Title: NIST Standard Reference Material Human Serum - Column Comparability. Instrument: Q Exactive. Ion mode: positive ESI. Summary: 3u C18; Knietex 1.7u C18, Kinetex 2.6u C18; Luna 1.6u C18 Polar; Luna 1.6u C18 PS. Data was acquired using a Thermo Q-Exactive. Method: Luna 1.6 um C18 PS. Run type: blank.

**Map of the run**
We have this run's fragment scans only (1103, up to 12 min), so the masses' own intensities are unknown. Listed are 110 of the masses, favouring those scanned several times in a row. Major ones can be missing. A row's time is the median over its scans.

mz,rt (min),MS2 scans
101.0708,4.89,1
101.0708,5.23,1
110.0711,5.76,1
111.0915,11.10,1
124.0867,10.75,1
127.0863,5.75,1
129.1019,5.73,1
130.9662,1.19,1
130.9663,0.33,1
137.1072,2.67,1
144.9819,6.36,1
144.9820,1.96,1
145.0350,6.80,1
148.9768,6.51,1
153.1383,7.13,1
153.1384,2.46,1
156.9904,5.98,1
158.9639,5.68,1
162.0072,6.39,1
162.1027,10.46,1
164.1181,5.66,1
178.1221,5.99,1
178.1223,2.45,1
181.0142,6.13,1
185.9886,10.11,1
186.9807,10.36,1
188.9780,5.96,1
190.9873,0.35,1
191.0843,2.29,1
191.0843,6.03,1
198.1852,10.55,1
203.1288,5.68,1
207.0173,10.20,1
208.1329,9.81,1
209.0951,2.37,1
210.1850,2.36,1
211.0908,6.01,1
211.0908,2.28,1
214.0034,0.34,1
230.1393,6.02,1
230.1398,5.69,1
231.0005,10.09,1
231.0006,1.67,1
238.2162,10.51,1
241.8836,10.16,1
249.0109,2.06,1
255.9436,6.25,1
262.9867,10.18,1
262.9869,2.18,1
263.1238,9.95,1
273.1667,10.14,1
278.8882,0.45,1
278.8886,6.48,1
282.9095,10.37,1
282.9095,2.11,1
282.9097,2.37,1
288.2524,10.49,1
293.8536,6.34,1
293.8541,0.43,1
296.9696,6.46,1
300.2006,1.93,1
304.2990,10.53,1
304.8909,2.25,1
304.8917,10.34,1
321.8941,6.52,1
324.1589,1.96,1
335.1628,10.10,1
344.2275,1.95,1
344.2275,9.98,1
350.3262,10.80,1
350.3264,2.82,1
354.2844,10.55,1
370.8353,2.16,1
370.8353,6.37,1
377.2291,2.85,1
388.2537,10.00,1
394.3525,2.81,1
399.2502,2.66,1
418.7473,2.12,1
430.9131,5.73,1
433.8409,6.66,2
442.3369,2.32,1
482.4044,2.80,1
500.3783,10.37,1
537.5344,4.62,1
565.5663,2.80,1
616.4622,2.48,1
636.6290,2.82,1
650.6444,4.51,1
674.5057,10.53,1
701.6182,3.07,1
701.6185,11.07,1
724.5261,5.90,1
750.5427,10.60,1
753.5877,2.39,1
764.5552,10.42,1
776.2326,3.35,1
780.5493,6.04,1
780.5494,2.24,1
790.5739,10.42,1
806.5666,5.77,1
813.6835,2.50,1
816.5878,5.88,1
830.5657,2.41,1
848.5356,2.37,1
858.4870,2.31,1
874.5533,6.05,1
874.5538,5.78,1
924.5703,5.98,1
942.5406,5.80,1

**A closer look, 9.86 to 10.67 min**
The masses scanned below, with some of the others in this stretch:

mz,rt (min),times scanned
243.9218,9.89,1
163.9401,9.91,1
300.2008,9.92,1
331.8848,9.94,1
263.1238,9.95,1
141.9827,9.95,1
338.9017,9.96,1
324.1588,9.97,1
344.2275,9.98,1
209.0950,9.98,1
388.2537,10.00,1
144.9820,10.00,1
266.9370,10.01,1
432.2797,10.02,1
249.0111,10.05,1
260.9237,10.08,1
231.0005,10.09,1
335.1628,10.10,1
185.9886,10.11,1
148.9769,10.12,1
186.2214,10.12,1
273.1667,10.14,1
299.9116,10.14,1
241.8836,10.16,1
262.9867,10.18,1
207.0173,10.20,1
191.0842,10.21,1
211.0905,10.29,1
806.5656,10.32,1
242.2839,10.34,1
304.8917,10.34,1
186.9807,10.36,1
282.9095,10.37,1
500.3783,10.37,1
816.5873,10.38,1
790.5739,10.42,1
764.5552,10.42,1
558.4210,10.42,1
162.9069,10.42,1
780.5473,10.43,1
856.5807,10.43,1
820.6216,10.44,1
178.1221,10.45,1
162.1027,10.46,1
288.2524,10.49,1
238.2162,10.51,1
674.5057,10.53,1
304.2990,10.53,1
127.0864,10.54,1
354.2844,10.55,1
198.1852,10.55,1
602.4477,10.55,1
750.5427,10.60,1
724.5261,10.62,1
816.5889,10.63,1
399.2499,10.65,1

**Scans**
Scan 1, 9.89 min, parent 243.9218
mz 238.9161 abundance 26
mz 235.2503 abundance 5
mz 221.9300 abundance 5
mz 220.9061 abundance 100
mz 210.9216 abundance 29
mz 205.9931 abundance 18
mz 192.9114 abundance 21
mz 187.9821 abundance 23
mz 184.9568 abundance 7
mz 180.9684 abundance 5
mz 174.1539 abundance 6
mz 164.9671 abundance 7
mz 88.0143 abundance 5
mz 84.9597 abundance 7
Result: Reads as inorganic or metal-containing ion. (p = 0.80)

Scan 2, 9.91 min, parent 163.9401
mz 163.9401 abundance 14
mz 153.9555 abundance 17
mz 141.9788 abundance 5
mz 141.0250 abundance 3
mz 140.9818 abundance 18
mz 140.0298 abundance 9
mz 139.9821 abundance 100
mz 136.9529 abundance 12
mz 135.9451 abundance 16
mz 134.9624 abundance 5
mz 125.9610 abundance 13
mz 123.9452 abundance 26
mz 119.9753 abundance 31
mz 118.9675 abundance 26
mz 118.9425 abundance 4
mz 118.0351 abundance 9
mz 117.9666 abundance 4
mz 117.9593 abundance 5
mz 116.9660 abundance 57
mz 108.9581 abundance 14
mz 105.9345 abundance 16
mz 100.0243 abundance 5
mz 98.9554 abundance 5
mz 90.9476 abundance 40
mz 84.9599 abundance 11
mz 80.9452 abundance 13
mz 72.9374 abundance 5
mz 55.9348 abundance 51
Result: Reads as inorganic or metal-containing ion. (p = 0.80)

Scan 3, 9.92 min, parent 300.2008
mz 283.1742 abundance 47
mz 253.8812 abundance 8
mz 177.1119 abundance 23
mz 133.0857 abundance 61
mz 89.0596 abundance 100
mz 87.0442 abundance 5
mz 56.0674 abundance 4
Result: [M+NH4]+ of C12H26O7: Hexaethylene glycol, OCCOCCOCCOCCOCCOCCO, or an isomer much like it. (p = 0.94). Likely class: Organooxygen compounds.
Ranked candidates for C12H26O7 [M+NH4]+:
Hexaethylene glycol, OCCOCCOCCOCCOCCOCCO: 47%
not listed: 53%
Peak formulas, by exact mass:
283.1742: C12H27O7+ (NH3 lost)
133.0857: C6H13O3+
89.0596: C4H9O2+
87.0442: C4H7O2+

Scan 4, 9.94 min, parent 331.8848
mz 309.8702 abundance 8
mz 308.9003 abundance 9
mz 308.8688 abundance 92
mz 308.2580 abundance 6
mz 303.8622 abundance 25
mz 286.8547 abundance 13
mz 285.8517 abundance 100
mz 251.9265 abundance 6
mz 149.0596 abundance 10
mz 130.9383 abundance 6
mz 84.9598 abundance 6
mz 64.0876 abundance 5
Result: Reads as inorganic or metal-containing ion. (p = 0.80)

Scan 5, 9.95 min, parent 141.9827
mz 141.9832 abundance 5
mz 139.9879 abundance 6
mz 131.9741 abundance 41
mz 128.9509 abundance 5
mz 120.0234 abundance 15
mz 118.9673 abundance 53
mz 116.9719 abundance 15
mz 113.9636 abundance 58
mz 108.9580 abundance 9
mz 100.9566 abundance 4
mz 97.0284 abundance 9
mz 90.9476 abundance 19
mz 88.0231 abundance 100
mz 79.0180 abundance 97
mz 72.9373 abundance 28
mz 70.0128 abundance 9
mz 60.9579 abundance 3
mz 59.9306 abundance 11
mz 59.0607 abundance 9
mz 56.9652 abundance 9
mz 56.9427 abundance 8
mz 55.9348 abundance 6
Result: Formula: undetermined. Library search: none.

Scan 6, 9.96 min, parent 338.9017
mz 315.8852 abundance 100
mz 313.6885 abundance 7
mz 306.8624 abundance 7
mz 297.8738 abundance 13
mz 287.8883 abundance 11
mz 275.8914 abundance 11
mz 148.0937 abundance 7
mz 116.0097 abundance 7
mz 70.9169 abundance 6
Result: Reads as inorganic or metal-containing ion. (p = 0.80)

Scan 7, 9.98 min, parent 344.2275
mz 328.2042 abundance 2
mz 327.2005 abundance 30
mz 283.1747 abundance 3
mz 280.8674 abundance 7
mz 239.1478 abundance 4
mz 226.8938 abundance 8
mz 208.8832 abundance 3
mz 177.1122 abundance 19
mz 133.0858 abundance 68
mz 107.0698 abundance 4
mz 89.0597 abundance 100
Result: [M+NH4]+ of C14H30O8: heptaethylene glycol, OCCOCCOCCOCCOCCOCCOCCO, or an isomer much like it. (p = 0.98). Likely class: Organooxygen compounds.
Ranked candidates for C14H30O8 [M+NH4]+:
heptaethylene glycol, OCCOCCOCCOCCOCCOCCOCCO: 48%
not listed: 52%
Peak formulas, by exact mass:
327.2005: C14H31O8+ (NH3 lost)
239.1478: C10H23O6+ (C4H11NO2 lost)
177.1122: C8H17O4+
133.0858: C6H13O3+
107.0698: C4H11O3+
89.0597: C4H9O2+

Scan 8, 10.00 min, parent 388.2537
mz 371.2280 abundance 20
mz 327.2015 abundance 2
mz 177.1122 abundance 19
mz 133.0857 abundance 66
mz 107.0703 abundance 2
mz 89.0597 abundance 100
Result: [M+NH4]+ of C16H34O9: Octaethylene glycol, OCCOCCOCCOCCOCCOCCOCCOCCO, or an isomer much like it. (p = 0.93). Likely class: Organooxygen compounds.
Ranked candidates for C16H34O9 [M+NH4]+:
Octaethylene glycol, OCCOCCOCCOCCOCCOCCOCCOCCO: 45%
not listed: 55%
Peak formulas, by exact mass:
371.2280: C16H35O9+ (NH3 lost)
177.1122: C8H17O4+
133.0857: C6H13O3+
89.0597: C4H9O2+

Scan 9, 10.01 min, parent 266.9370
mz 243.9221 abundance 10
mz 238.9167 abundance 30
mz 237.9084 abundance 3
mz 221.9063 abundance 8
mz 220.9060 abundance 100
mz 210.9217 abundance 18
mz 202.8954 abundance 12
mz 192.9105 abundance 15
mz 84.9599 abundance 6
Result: Reads as inorganic or metal-containing ion. (p = 0.80)

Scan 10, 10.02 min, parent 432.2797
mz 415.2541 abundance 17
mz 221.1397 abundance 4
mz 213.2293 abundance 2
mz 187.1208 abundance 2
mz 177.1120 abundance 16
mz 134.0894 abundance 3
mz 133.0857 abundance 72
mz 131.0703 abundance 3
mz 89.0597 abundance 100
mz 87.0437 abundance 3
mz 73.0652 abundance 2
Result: [M+NH4]+ of C18H38O10: Nonaethylene glycol, OCCOCCOCCOCCOCCOCCOCCOCCOCCO, or an isomer much like it. (p = 0.94). Likely class: Organooxygen compounds.
Ranked candidates for C18H38O10 [M+NH4]+:
Nonaethylene glycol, OCCOCCOCCOCCOCCOCCOCCOCCOCCO: 44%
not listed: 56%
Peak formulas, by exact mass:
415.2541: C18H39O10+ (NH3 lost)
177.1120: C8H17O4+
133.0857: C6H13O3+
89.0597: C4H9O2+

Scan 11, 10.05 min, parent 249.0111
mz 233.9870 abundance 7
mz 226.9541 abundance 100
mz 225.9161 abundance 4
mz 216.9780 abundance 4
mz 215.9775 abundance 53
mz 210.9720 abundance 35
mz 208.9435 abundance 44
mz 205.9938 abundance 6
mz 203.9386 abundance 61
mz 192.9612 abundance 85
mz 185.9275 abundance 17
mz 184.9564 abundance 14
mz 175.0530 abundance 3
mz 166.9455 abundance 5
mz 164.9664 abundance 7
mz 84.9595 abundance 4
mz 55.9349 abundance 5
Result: Reads as inorganic or metal-containing ion. (p = 0.80)

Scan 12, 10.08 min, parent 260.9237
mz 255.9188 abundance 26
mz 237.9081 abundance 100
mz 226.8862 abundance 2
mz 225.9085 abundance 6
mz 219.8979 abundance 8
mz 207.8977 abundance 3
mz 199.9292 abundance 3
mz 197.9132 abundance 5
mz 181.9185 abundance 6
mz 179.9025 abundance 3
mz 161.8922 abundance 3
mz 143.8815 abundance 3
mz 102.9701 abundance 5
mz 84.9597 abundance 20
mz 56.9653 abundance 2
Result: Reads as inorganic or metal-containing ion. (p = 0.80)

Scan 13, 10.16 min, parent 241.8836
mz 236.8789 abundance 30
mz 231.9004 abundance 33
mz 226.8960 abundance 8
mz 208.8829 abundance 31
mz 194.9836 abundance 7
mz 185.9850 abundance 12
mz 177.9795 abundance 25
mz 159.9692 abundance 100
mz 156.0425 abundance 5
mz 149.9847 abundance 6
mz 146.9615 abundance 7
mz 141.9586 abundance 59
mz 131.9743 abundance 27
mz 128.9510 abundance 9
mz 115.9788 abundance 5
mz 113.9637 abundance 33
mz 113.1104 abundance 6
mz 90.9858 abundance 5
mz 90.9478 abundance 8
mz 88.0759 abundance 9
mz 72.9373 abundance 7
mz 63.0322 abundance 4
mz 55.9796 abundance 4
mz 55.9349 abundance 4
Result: Reads as inorganic or metal-containing ion. (p = 0.65)

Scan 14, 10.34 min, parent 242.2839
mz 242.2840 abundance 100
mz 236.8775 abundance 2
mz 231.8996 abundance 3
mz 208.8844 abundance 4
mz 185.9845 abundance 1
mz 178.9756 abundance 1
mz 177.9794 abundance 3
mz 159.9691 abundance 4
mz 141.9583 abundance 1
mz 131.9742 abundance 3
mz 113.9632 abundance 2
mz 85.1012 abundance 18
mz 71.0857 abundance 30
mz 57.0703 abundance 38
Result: Composition C16H36N+; not identified further. (p = 1.00). Likely class: Organonitrogen compounds.
Peak formulas, by exact mass:
242.2840: precursor
85.1012: C6H13+ (C10H23N lost)
71.0857: C5H11+ (C11H25N lost)
57.0703: C4H9+ (C12H27N lost)

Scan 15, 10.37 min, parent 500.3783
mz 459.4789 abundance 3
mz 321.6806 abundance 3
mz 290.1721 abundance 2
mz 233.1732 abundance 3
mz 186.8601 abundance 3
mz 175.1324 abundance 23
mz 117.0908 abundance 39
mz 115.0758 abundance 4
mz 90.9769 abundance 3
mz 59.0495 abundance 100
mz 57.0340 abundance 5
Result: [M+NH4]+ of C24H50O9: PPG (8), CC(O)COC(C)COC(C)COC(C)COC(C)COC(C)COC(C)COC(C)CO, or an isomer much like it. (p = 0.98). Likely class: Organooxygen compounds.
Ranked candidates for C24H50O9 [M+NH4]+:
PPG (8), CC(O)COC(C)COC(C)COC(C)COC(C)COC(C)COC(C)COC(C)CO: 36%
CC(O)COC(C)COC(C)COC(C)COCC(C)OCC(C)OCC(C)OCC(C)O: 6%
not listed: 58%
Peak formulas, by exact mass:
175.1324: C9H19O3+
117.0908: C6H13O2+
59.0495: C3H7O+
57.0340: C3H5O+

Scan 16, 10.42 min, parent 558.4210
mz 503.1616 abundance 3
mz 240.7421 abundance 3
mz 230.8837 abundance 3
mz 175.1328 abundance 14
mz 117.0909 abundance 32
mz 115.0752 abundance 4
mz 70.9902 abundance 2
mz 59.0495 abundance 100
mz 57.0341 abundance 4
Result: [M+NH4]+ of C27H56O10: PPG (9), CC(O)COC(C)COC(C)COC(C)COC(C)COC(C)COC(C)COC(C)COC(C)CO, or an isomer much like it. (p = 0.93). Likely class: Organooxygen compounds.
Ranked candidates for C27H56O10 [M+NH4]+:
PPG (9), CC(O)COC(C)COC(C)COC(C)COC(C)COC(C)COC(C)COC(C)COC(C)CO: 49%
not listed: 51%
Peak formulas, by exact mass:
175.1328: C9H19O3+
117.0909: C6H13O2+
115.0752: C6H11O2+
59.0495: C3H7O+
57.0341: C3H5O+

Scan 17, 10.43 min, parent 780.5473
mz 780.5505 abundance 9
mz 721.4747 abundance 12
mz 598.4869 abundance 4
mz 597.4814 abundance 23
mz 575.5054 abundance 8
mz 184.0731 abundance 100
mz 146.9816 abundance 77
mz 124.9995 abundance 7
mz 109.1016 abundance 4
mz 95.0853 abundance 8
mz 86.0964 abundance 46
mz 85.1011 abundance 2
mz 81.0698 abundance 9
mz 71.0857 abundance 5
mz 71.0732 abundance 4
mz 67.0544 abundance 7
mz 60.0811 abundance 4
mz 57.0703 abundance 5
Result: Composition C42H80NNaO8P+; not identified further. (p = 0.99). Likely class: Glycerophospholipids.
Peak formulas, by exact mass:
780.5505: precursor
721.4747: C39H71NaO8P+ (C3H9N lost)
146.9816: C2H5NaO4P+
109.1016: C8H13+
95.0853: C7H11+
86.0964: C5H12N+
81.0698: C6H9+
71.0857: C5H11+
67.0544: C5H7+
57.0703: C4H9+

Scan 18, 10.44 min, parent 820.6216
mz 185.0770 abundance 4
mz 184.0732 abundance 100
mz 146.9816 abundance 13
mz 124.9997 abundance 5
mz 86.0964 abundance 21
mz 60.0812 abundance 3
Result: Likely formula C48H86NO7P ([M+H]+, ion C48H87NO7P+). (p = 0.92). Likely class: Glycerophospholipids.
Peak formulas, by exact mass:
184.0732: C5H15NO4P+
124.9997: C2H6O4P+
86.0964: C5H12N+

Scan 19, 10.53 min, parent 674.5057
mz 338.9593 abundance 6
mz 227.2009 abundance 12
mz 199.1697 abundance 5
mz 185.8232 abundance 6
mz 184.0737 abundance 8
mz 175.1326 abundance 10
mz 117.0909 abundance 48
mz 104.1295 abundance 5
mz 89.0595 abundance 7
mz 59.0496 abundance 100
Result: [M+NH4]+ of C33H68O12: PPG (11), CC(O)COC(C)COC(C)COC(C)COC(C)COC(C)COC(C)COC(C)COC(C)COC(C)COC(C)CO. (p = 0.90). Likely class: Organooxygen compounds.
Ranked candidates for C33H68O12 [M+NH4]+:
PPG (11), CC(O)COC(C)COC(C)COC(C)COC(C)COC(C)COC(C)COC(C)COC(C)COC(C)COC(C)CO: 90%
not listed: 10%
Peak formulas, by exact mass:
227.2009: C14H27O2+
199.1697: C12H23O2+
175.1326: C9H19O3+
117.0909: C6H13O2+
89.0595: C4H9O2+ (piece *COC(C)CO)
59.0496: C3H7O+

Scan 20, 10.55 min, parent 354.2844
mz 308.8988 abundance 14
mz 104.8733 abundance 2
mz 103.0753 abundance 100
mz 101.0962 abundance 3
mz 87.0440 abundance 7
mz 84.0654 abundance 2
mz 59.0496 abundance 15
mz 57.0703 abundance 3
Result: Likely formula C17H36O6 ([M+NH4]+, ion C17H40NO6+). (p = 0.92). Likely class: Organooxygen compounds.
Ranked candidates for C17H36O6 [M+NH4]+:
CCCCOCCOCCOCOCCOCCOCCCC: 24%
not listed: 76%
Peak formulas, by exact mass:
103.0753: C5H11O2+
87.0440: C4H7O2+
59.0496: C3H7O+

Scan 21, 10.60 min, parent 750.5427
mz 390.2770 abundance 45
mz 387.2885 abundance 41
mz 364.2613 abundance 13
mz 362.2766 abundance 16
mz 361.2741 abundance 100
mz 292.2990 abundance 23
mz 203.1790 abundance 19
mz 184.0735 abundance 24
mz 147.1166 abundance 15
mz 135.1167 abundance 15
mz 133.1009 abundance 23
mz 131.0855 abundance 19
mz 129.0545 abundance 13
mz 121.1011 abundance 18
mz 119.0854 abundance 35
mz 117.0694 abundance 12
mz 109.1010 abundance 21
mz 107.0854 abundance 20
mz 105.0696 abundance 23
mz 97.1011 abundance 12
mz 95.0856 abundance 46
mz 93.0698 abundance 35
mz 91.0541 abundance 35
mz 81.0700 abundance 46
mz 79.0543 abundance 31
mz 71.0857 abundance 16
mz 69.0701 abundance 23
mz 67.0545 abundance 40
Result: Composition C43H77NO7P+; not identified further. (p = 1.00). Likely class: Glycerophospholipids.
Peak formulas, by exact mass:
390.2770: C20H41NO4P+
387.2885: C25H39O3+
364.2613: C18H39NO4P+
361.2741: C23H37O3+
292.2990: C20H38N+
203.1790: C15H23+
184.0735: C5H15NO4P+
147.1166: C11H15+
135.1167: C10H15+
133.1009: C10H13+
131.0855: C10H11+
129.0545: C6H9O3+
121.1011: C9H13+
119.0854: C9H11+
117.0694: C9H9+
109.1010: C8H13+
107.0854: C8H11+
105.0696: C8H9+
97.1011: C7H13+
95.0856: C7H11+
93.0698: C7H9+
91.0541: C7H7+
81.0700: C6H9+
79.0543: C6H7+
71.0857: C5H11+
69.0701: C5H9+
67.0545: C5H7+

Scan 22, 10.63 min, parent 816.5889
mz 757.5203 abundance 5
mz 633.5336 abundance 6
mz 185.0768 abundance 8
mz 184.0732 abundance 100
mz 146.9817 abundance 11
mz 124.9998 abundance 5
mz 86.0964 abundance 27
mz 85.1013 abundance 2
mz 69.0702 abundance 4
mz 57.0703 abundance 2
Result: Best ion formula, uncertain: C46H84NNaO7P+. (p = 0.57). Likely class: Glycerophospholipids.
Peak formulas, by exact mass:
146.9817: C2H5NaO4P+
86.0964: C5H12N+
69.0702: C5H9+

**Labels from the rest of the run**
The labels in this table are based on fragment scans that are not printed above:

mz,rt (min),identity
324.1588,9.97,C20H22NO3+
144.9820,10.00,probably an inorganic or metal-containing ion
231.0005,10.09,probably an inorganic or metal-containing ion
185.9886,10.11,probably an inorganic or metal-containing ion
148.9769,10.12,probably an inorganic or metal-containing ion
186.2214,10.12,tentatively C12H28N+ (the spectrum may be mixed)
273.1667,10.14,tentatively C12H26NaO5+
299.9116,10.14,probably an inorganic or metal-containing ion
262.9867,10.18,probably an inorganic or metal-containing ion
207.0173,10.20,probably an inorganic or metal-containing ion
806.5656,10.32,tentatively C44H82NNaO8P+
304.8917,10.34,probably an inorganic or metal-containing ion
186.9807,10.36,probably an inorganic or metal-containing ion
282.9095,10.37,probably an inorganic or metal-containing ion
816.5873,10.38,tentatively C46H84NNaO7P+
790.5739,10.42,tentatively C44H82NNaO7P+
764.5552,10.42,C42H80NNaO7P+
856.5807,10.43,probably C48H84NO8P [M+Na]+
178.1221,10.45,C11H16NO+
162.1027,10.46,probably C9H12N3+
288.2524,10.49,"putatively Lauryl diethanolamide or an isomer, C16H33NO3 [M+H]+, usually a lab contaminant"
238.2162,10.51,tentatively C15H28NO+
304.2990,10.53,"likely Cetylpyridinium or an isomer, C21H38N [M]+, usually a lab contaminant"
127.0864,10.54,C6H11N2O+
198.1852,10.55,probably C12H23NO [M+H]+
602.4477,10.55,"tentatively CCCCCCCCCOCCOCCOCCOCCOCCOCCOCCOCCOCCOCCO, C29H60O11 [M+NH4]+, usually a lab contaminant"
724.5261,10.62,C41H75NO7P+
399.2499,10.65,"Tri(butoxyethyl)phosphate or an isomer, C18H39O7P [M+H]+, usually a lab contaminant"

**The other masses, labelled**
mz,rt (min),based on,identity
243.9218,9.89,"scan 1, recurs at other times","probably an inorganic or metal-containing ion (perhaps background, or a peak's tail)"
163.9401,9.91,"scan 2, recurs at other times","probably an inorganic or metal-containing ion (perhaps background, or a peak's tail)"
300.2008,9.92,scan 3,"Hexaethylene glycol or an isomer, C12H26O7 [M+NH4]+, usually a lab contaminant"
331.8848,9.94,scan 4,probably an inorganic or metal-containing ion
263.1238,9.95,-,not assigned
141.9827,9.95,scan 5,not assigned
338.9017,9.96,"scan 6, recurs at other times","probably an inorganic or metal-containing ion (perhaps background, or a peak's tail)"
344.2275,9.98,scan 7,"heptaethylene glycol or an isomer, C14H30O8 [M+NH4]+, usually a lab contaminant"
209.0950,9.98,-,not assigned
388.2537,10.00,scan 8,"Octaethylene glycol or an isomer, C16H34O9 [M+NH4]+, usually a lab contaminant"
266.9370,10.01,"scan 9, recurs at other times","probably an inorganic or metal-containing ion (perhaps background, or a peak's tail)"
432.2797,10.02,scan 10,"Nonaethylene glycol or an isomer, C18H38O10 [M+NH4]+, usually a lab contaminant"
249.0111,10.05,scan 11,probably an inorganic or metal-containing ion
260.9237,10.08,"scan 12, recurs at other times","probably an inorganic or metal-containing ion (perhaps background, or a peak's tail)"
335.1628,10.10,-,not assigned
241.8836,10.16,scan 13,probably an inorganic or metal-containing ion
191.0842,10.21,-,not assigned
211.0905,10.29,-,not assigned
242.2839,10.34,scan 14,C16H36N+
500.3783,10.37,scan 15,"PPG (8) or an isomer, C24H50O9 [M+NH4]+, usually a lab contaminant"
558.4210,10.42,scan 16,"PPG (9) or an isomer, C27H56O10 [M+NH4]+, usually a lab contaminant"
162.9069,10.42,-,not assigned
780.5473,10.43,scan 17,C42H80NNaO8P+
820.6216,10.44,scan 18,probably C48H86NO7P [M+H]+
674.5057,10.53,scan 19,"PPG (11), C33H68O12 [M+NH4]+, usually a lab contaminant"
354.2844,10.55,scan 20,probably C17H36O6 [M+NH4]+
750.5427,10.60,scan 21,C43H77NO7P+
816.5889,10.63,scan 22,tentatively C46H84NNaO7P+